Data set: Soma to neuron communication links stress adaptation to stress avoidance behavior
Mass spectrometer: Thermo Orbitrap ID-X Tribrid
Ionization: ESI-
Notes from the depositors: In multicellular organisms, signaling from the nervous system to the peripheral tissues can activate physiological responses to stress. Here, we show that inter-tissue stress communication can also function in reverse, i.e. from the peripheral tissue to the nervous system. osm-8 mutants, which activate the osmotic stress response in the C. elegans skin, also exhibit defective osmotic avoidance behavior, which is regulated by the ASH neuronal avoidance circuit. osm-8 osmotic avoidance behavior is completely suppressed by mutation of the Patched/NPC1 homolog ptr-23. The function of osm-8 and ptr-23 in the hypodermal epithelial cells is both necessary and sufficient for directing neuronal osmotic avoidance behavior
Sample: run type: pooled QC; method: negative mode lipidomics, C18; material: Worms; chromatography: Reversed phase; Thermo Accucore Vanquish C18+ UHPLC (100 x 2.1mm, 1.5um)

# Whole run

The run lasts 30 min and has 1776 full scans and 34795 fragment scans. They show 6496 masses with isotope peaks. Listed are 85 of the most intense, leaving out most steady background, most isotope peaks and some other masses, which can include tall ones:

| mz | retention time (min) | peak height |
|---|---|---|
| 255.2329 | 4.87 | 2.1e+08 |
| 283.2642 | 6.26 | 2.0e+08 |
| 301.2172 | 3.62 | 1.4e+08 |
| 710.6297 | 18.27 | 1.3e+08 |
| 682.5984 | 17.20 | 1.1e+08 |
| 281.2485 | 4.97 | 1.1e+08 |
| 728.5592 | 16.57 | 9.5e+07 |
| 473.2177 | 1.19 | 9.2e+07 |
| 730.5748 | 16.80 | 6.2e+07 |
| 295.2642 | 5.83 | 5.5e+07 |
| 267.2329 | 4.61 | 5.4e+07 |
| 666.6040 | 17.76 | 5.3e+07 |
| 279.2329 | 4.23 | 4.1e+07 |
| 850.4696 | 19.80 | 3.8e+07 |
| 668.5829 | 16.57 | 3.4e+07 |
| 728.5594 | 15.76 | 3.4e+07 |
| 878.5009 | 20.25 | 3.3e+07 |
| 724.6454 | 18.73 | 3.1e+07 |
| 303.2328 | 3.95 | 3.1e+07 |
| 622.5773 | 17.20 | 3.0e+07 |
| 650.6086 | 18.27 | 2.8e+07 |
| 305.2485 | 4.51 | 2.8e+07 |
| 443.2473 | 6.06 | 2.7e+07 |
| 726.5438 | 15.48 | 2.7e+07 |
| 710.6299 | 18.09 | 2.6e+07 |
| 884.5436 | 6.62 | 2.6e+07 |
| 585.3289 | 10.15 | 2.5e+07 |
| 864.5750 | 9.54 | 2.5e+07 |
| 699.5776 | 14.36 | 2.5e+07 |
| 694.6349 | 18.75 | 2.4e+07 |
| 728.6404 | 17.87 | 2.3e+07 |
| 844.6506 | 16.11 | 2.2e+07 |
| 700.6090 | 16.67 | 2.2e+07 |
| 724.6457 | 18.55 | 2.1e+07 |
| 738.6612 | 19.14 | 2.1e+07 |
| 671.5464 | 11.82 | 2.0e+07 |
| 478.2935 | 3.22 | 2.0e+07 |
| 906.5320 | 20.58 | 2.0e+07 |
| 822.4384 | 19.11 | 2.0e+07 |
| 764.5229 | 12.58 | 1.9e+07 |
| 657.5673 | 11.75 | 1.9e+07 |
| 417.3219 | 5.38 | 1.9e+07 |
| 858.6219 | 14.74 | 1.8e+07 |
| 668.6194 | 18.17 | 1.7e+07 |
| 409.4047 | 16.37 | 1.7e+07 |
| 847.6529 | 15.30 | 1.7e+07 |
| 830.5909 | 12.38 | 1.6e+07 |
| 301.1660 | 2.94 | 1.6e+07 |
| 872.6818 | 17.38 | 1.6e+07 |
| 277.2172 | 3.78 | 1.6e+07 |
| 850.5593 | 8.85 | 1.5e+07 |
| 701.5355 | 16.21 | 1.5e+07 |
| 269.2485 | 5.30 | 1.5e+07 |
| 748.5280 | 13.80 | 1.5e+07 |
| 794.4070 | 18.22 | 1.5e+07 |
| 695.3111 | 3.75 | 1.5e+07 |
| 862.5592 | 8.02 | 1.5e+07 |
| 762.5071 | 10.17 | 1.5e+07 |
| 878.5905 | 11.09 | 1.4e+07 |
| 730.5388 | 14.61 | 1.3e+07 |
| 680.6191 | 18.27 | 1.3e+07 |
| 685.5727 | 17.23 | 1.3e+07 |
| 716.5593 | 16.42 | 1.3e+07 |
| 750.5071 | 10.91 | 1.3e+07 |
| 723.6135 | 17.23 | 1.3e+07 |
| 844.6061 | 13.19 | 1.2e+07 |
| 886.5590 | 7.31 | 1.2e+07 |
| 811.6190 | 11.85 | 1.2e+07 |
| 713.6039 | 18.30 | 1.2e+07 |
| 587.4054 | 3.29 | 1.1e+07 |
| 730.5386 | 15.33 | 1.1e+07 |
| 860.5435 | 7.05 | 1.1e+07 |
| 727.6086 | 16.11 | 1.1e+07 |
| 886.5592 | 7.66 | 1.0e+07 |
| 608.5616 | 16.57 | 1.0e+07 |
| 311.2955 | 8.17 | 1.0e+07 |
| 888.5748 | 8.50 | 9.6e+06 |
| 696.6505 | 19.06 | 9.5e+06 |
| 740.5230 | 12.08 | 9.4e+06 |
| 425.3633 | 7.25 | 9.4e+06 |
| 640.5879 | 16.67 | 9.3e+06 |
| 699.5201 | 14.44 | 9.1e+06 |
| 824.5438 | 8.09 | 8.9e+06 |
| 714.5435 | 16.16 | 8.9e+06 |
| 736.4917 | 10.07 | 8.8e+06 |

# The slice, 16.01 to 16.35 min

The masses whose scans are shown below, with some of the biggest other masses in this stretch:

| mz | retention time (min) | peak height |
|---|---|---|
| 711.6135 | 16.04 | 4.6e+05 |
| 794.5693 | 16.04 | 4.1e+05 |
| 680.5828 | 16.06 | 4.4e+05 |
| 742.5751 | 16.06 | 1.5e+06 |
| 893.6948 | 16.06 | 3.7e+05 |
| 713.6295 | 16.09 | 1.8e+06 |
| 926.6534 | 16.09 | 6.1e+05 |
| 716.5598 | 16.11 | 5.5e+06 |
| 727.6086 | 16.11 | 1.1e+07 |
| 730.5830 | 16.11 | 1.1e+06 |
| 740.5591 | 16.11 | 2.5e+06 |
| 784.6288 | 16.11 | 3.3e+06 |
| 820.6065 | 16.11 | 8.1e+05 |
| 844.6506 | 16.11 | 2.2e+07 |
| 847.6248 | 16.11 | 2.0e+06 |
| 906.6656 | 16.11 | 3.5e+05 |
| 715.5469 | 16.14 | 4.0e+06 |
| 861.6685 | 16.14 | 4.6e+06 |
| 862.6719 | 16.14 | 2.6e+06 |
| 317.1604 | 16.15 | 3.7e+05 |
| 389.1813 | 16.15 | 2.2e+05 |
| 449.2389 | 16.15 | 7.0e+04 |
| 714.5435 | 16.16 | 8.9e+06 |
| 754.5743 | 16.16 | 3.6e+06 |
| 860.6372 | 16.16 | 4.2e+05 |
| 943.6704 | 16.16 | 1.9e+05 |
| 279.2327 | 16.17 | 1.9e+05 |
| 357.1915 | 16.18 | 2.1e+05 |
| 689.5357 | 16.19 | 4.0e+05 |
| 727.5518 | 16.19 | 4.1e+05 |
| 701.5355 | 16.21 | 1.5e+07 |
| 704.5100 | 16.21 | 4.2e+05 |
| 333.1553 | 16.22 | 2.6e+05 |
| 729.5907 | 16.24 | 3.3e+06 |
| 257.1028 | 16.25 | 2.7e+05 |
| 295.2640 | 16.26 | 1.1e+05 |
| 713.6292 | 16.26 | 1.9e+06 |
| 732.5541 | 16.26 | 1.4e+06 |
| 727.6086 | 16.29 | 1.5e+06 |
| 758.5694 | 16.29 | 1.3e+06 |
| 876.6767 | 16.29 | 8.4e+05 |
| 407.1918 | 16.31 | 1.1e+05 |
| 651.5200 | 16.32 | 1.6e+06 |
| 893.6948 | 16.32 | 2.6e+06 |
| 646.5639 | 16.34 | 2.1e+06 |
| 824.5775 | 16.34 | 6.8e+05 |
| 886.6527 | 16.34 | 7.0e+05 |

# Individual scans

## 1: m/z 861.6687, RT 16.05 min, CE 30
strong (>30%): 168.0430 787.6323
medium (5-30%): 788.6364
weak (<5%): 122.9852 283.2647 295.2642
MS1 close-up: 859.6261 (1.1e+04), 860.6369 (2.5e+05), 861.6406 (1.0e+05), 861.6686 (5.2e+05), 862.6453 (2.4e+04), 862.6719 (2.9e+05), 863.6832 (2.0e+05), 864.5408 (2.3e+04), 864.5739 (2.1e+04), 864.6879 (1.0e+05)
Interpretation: [M+CH3COO]- of SM 40:1;O3, C45H91N2O7P. Estimated probability 0.96.
Assigned peaks: 787.6323: C44H88N2O7P- (loss of C3H6O2); 295.2642: C19H35O2-; 168.0430: C4H11NO4P-

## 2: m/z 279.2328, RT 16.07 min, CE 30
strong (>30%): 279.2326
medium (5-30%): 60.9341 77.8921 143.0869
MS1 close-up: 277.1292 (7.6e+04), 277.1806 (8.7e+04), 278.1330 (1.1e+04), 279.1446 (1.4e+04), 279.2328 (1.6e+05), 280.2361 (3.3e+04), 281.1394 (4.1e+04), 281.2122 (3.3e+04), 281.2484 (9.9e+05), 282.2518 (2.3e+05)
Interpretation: Ion formula C18H31O2-; adduct and structure open. May be an in-source fragment.

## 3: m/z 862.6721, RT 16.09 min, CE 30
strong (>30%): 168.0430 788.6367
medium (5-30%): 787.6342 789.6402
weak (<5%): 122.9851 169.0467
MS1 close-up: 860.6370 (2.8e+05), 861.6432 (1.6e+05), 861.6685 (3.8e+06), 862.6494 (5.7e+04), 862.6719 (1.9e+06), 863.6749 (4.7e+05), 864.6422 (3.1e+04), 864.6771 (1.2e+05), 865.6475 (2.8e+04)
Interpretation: Ion formula C47H94N2O9P-; adduct and structure open. The selected precursor is its M+1 isotope peak.

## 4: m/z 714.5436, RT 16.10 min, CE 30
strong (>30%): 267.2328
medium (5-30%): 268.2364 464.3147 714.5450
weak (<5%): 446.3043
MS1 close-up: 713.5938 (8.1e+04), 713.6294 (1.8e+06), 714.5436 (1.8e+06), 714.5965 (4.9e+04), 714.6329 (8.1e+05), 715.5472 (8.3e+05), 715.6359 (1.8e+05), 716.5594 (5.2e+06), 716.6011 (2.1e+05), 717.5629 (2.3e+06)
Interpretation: Ion formula C40H77NO7P-; adduct and structure open. Estimated probability 0.99.
Assigned peaks: 714.5450: precursor; 464.3147: C23H47NO6P-; 267.2328: C17H31O2-

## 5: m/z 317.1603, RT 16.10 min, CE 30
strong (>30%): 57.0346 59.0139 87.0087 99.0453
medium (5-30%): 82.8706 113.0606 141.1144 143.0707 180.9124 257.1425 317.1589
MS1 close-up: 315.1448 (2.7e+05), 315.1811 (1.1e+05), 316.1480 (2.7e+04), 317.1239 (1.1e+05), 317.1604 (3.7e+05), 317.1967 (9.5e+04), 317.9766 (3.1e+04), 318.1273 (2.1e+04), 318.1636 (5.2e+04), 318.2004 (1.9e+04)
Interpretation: Ion formula C15H25O7-; adduct and structure open. Estimated probability 0.92.
Assigned peaks: 317.1589: precursor; 143.0707: C7H11O3-; 113.0606: C6H9O2-; 99.0453: C5H7O2-; 87.0087: C3H3O3-; 59.0139: C2H3O2-; 57.0346: C3H5O-

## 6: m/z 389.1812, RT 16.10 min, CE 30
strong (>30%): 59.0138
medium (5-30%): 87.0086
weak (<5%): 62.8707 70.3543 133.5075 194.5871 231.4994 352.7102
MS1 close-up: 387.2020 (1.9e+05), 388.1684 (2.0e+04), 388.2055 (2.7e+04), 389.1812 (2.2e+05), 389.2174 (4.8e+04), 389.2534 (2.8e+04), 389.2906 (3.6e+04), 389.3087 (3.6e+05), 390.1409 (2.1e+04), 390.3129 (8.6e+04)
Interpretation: Ion formula C18H29O9-; adduct and structure open. Estimated probability 0.94. The spectrum may be mixed.
Assigned peaks: 87.0086: C3H3O3-; 59.0138: C2H3O2-

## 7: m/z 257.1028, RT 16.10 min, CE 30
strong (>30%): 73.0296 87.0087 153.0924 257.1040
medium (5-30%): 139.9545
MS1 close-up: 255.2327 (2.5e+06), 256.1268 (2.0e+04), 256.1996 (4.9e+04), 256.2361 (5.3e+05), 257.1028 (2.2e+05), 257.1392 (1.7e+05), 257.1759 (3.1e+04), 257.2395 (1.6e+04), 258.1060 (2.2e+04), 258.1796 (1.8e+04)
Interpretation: Ion formula C12H17O6-; adduct and structure open. Estimated probability 0.99.
Assigned peaks: 257.1040: precursor; 153.0924: C9H13O2-; 87.0087: C3H3O3-; 73.0296: C3H5O2-

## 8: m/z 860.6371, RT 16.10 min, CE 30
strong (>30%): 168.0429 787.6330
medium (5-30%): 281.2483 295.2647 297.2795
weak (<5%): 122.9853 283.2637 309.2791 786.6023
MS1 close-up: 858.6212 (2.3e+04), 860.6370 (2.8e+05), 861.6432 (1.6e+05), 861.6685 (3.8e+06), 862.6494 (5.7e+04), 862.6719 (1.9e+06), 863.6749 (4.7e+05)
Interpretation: Best ion formula, uncertain: C47H91NO10P-.

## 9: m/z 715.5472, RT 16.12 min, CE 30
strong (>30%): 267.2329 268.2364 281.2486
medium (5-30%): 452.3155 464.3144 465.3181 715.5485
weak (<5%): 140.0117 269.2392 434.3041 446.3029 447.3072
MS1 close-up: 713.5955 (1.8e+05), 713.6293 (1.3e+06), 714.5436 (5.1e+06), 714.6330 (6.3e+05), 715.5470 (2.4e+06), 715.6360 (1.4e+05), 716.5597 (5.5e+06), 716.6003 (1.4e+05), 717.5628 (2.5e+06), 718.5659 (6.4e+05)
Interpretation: Best ion formula, uncertain: C40H77NO7P-.

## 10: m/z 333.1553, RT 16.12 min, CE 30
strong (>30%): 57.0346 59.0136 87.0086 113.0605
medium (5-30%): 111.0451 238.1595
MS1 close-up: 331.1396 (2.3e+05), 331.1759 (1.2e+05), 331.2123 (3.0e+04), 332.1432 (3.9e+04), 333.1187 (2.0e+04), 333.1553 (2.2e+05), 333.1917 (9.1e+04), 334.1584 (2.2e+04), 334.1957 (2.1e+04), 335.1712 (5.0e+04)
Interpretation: Ion formula C15H25O8-; adduct and structure open. Estimated probability 0.98.
Assigned peaks: 113.0605: C6H9O2-; 111.0451: C6H7O2-; 87.0086: C3H3O3-; 59.0136: C2H3O2-; 57.0346: C3H5O-

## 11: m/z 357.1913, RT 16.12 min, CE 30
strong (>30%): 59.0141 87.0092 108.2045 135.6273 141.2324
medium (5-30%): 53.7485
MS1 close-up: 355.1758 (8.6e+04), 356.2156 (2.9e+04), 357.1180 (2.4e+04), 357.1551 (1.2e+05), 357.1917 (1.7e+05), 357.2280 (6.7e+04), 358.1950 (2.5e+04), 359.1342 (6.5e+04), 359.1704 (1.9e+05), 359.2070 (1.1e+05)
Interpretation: Ion formula C18H29O7-; adduct and structure open. Estimated probability 0.97. The spectrum may be mixed.
Assigned peaks: 87.0092: C3H3O3-; 59.0141: C2H3O2-

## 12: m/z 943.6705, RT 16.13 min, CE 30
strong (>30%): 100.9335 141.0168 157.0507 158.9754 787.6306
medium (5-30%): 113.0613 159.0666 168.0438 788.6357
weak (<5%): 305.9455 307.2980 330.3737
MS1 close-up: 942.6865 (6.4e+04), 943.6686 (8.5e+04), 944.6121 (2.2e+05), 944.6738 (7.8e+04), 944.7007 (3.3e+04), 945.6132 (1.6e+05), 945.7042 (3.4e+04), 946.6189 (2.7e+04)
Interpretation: Not annotated.

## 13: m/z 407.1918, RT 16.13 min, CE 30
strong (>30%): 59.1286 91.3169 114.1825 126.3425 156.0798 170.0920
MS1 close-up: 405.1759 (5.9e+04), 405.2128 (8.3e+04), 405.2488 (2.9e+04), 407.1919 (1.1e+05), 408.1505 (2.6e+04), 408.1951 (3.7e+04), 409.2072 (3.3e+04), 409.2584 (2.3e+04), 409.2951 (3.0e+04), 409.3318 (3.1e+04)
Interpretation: Best ion formula, uncertain: C18H31O10-. This scan alone may not settle the call. Much of the strong signal is not assigned to this ion.

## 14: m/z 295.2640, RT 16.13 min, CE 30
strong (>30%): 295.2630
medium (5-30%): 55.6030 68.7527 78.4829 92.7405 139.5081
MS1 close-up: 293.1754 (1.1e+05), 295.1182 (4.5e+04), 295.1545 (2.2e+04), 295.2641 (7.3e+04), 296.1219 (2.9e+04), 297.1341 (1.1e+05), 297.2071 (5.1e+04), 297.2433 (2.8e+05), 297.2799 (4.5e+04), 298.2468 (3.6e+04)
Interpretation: Ion formula C19H35O2-; adduct and structure open. May be an in-source fragment.

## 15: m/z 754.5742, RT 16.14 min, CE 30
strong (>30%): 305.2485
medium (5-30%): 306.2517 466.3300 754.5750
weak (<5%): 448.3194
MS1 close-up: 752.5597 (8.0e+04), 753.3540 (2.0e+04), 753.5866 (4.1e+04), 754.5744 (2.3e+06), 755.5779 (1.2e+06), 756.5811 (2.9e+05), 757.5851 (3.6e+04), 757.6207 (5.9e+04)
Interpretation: Ion C43H81NO7P-, likely [M-H]- of C43H82NO7P; structure open. Estimated probability 0.99. Likely class: Glycerophospholipids.
Assigned peaks: 754.5750: precursor; 466.3300: C23H49NO6P-; 448.3194: C23H47NO5P-; 305.2485: C20H33O2-

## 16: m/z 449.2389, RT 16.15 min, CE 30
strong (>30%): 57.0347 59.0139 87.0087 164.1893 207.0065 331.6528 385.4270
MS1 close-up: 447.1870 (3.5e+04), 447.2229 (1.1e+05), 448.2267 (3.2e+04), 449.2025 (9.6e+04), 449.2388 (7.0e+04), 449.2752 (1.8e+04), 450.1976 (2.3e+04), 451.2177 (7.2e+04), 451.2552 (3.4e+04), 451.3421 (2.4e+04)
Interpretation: Ion formula C21H37O10-; adduct and structure open. This ion alone may not settle the call. Much of the strong signal is not assigned to this ion. The spectrum may be mixed.

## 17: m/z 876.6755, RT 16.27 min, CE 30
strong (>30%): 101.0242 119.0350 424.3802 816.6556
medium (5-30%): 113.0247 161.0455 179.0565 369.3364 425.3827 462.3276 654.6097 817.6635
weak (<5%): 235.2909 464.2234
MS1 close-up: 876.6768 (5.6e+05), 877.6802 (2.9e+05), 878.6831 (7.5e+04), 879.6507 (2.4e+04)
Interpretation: Ion C48H94NO12-, likely [M+CH3COO]- of C46H91NO10; structure open. Estimated probability 0.97.
Assigned peaks: 816.6556: C46H90NO10- (loss of C2H4O2); 424.3802: C26H50NO3-; 369.3364: C23H45O3-; 179.0565: C6H11O6-; 161.0455: C6H9O5-; 119.0350: C4H7O4-; 113.0247: C5H5O3-; 101.0242: C4H5O3-

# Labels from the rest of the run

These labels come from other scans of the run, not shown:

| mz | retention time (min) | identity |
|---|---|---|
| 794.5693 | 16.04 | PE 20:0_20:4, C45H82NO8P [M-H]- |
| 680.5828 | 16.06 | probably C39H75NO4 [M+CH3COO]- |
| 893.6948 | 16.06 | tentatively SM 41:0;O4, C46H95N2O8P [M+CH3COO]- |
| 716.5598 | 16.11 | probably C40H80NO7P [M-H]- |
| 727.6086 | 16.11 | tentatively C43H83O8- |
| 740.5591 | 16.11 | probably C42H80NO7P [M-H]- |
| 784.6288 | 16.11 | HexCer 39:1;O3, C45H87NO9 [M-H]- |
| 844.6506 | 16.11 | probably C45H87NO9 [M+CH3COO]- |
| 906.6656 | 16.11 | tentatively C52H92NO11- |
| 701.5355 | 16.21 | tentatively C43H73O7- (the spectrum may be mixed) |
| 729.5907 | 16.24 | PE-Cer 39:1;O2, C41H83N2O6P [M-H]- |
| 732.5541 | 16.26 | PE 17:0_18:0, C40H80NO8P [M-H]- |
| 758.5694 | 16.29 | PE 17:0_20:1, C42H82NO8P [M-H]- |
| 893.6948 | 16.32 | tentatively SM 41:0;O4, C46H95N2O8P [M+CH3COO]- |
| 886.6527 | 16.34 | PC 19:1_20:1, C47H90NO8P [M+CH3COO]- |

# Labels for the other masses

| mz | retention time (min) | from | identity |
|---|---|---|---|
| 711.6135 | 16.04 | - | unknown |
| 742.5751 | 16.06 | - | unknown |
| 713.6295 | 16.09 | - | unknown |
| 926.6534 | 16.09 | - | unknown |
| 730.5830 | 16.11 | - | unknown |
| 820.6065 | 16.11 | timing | probably [M+Cl]- of the molecule that gives 784.6288 (HexCer 39:1;O3) |
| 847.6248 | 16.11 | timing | probably [M+NO3]- of the molecule that gives 784.6288 (HexCer 39:1;O3) |
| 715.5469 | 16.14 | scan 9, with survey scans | probably an isotope peak of 714.5435 |
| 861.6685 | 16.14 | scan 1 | SM 40:1;O3, C45H91N2O7P [M+CH3COO]- |
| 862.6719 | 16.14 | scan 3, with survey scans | probably an isotope peak of 861.6685 |
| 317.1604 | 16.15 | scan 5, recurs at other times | C15H25O7- (perhaps background, or a peak's tail) |
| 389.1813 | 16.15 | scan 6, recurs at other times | C18H29O9- (the spectrum may be mixed) (perhaps background, or a peak's tail) |
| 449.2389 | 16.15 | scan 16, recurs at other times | probably C21H37O10- (the spectrum may be mixed) (perhaps background, or a peak's tail) |
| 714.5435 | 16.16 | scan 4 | C40H77NO7P- |
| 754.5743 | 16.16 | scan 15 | probably C43H82NO7P [M-H]- |
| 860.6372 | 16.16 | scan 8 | tentatively C47H91NO10P- |
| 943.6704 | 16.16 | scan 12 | unknown |
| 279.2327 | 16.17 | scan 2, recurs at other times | probably C18H31O2- (perhaps background, or a peak's tail) |
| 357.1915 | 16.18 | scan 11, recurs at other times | C18H29O7- (the spectrum may be mixed) (perhaps background, or a peak's tail) |
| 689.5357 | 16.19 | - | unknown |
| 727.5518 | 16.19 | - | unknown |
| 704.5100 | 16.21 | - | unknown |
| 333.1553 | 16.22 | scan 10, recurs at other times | C15H25O8- (perhaps background, or a peak's tail) |
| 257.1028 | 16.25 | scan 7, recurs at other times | C12H17O6- (perhaps background, or a peak's tail) |
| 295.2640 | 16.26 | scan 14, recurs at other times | probably C19H35O2- (perhaps background, or a peak's tail) |
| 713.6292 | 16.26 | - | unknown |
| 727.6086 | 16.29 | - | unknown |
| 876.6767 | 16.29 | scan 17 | probably C46H91NO10 [M+CH3COO]- |
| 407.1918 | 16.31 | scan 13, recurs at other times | tentatively C18H31O10- (the spectrum may be mixed) (perhaps background, or a peak's tail) |
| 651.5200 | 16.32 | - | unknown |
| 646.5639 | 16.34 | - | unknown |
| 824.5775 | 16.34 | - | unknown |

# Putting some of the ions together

- At 16.11 min, 3 masses probably come from one molecule, HexCer 39:1;O3 (C45H87NO9): 784.6288 [M-H]-, 820.6065 [M+Cl]- and 847.6248 [M+NO3]-.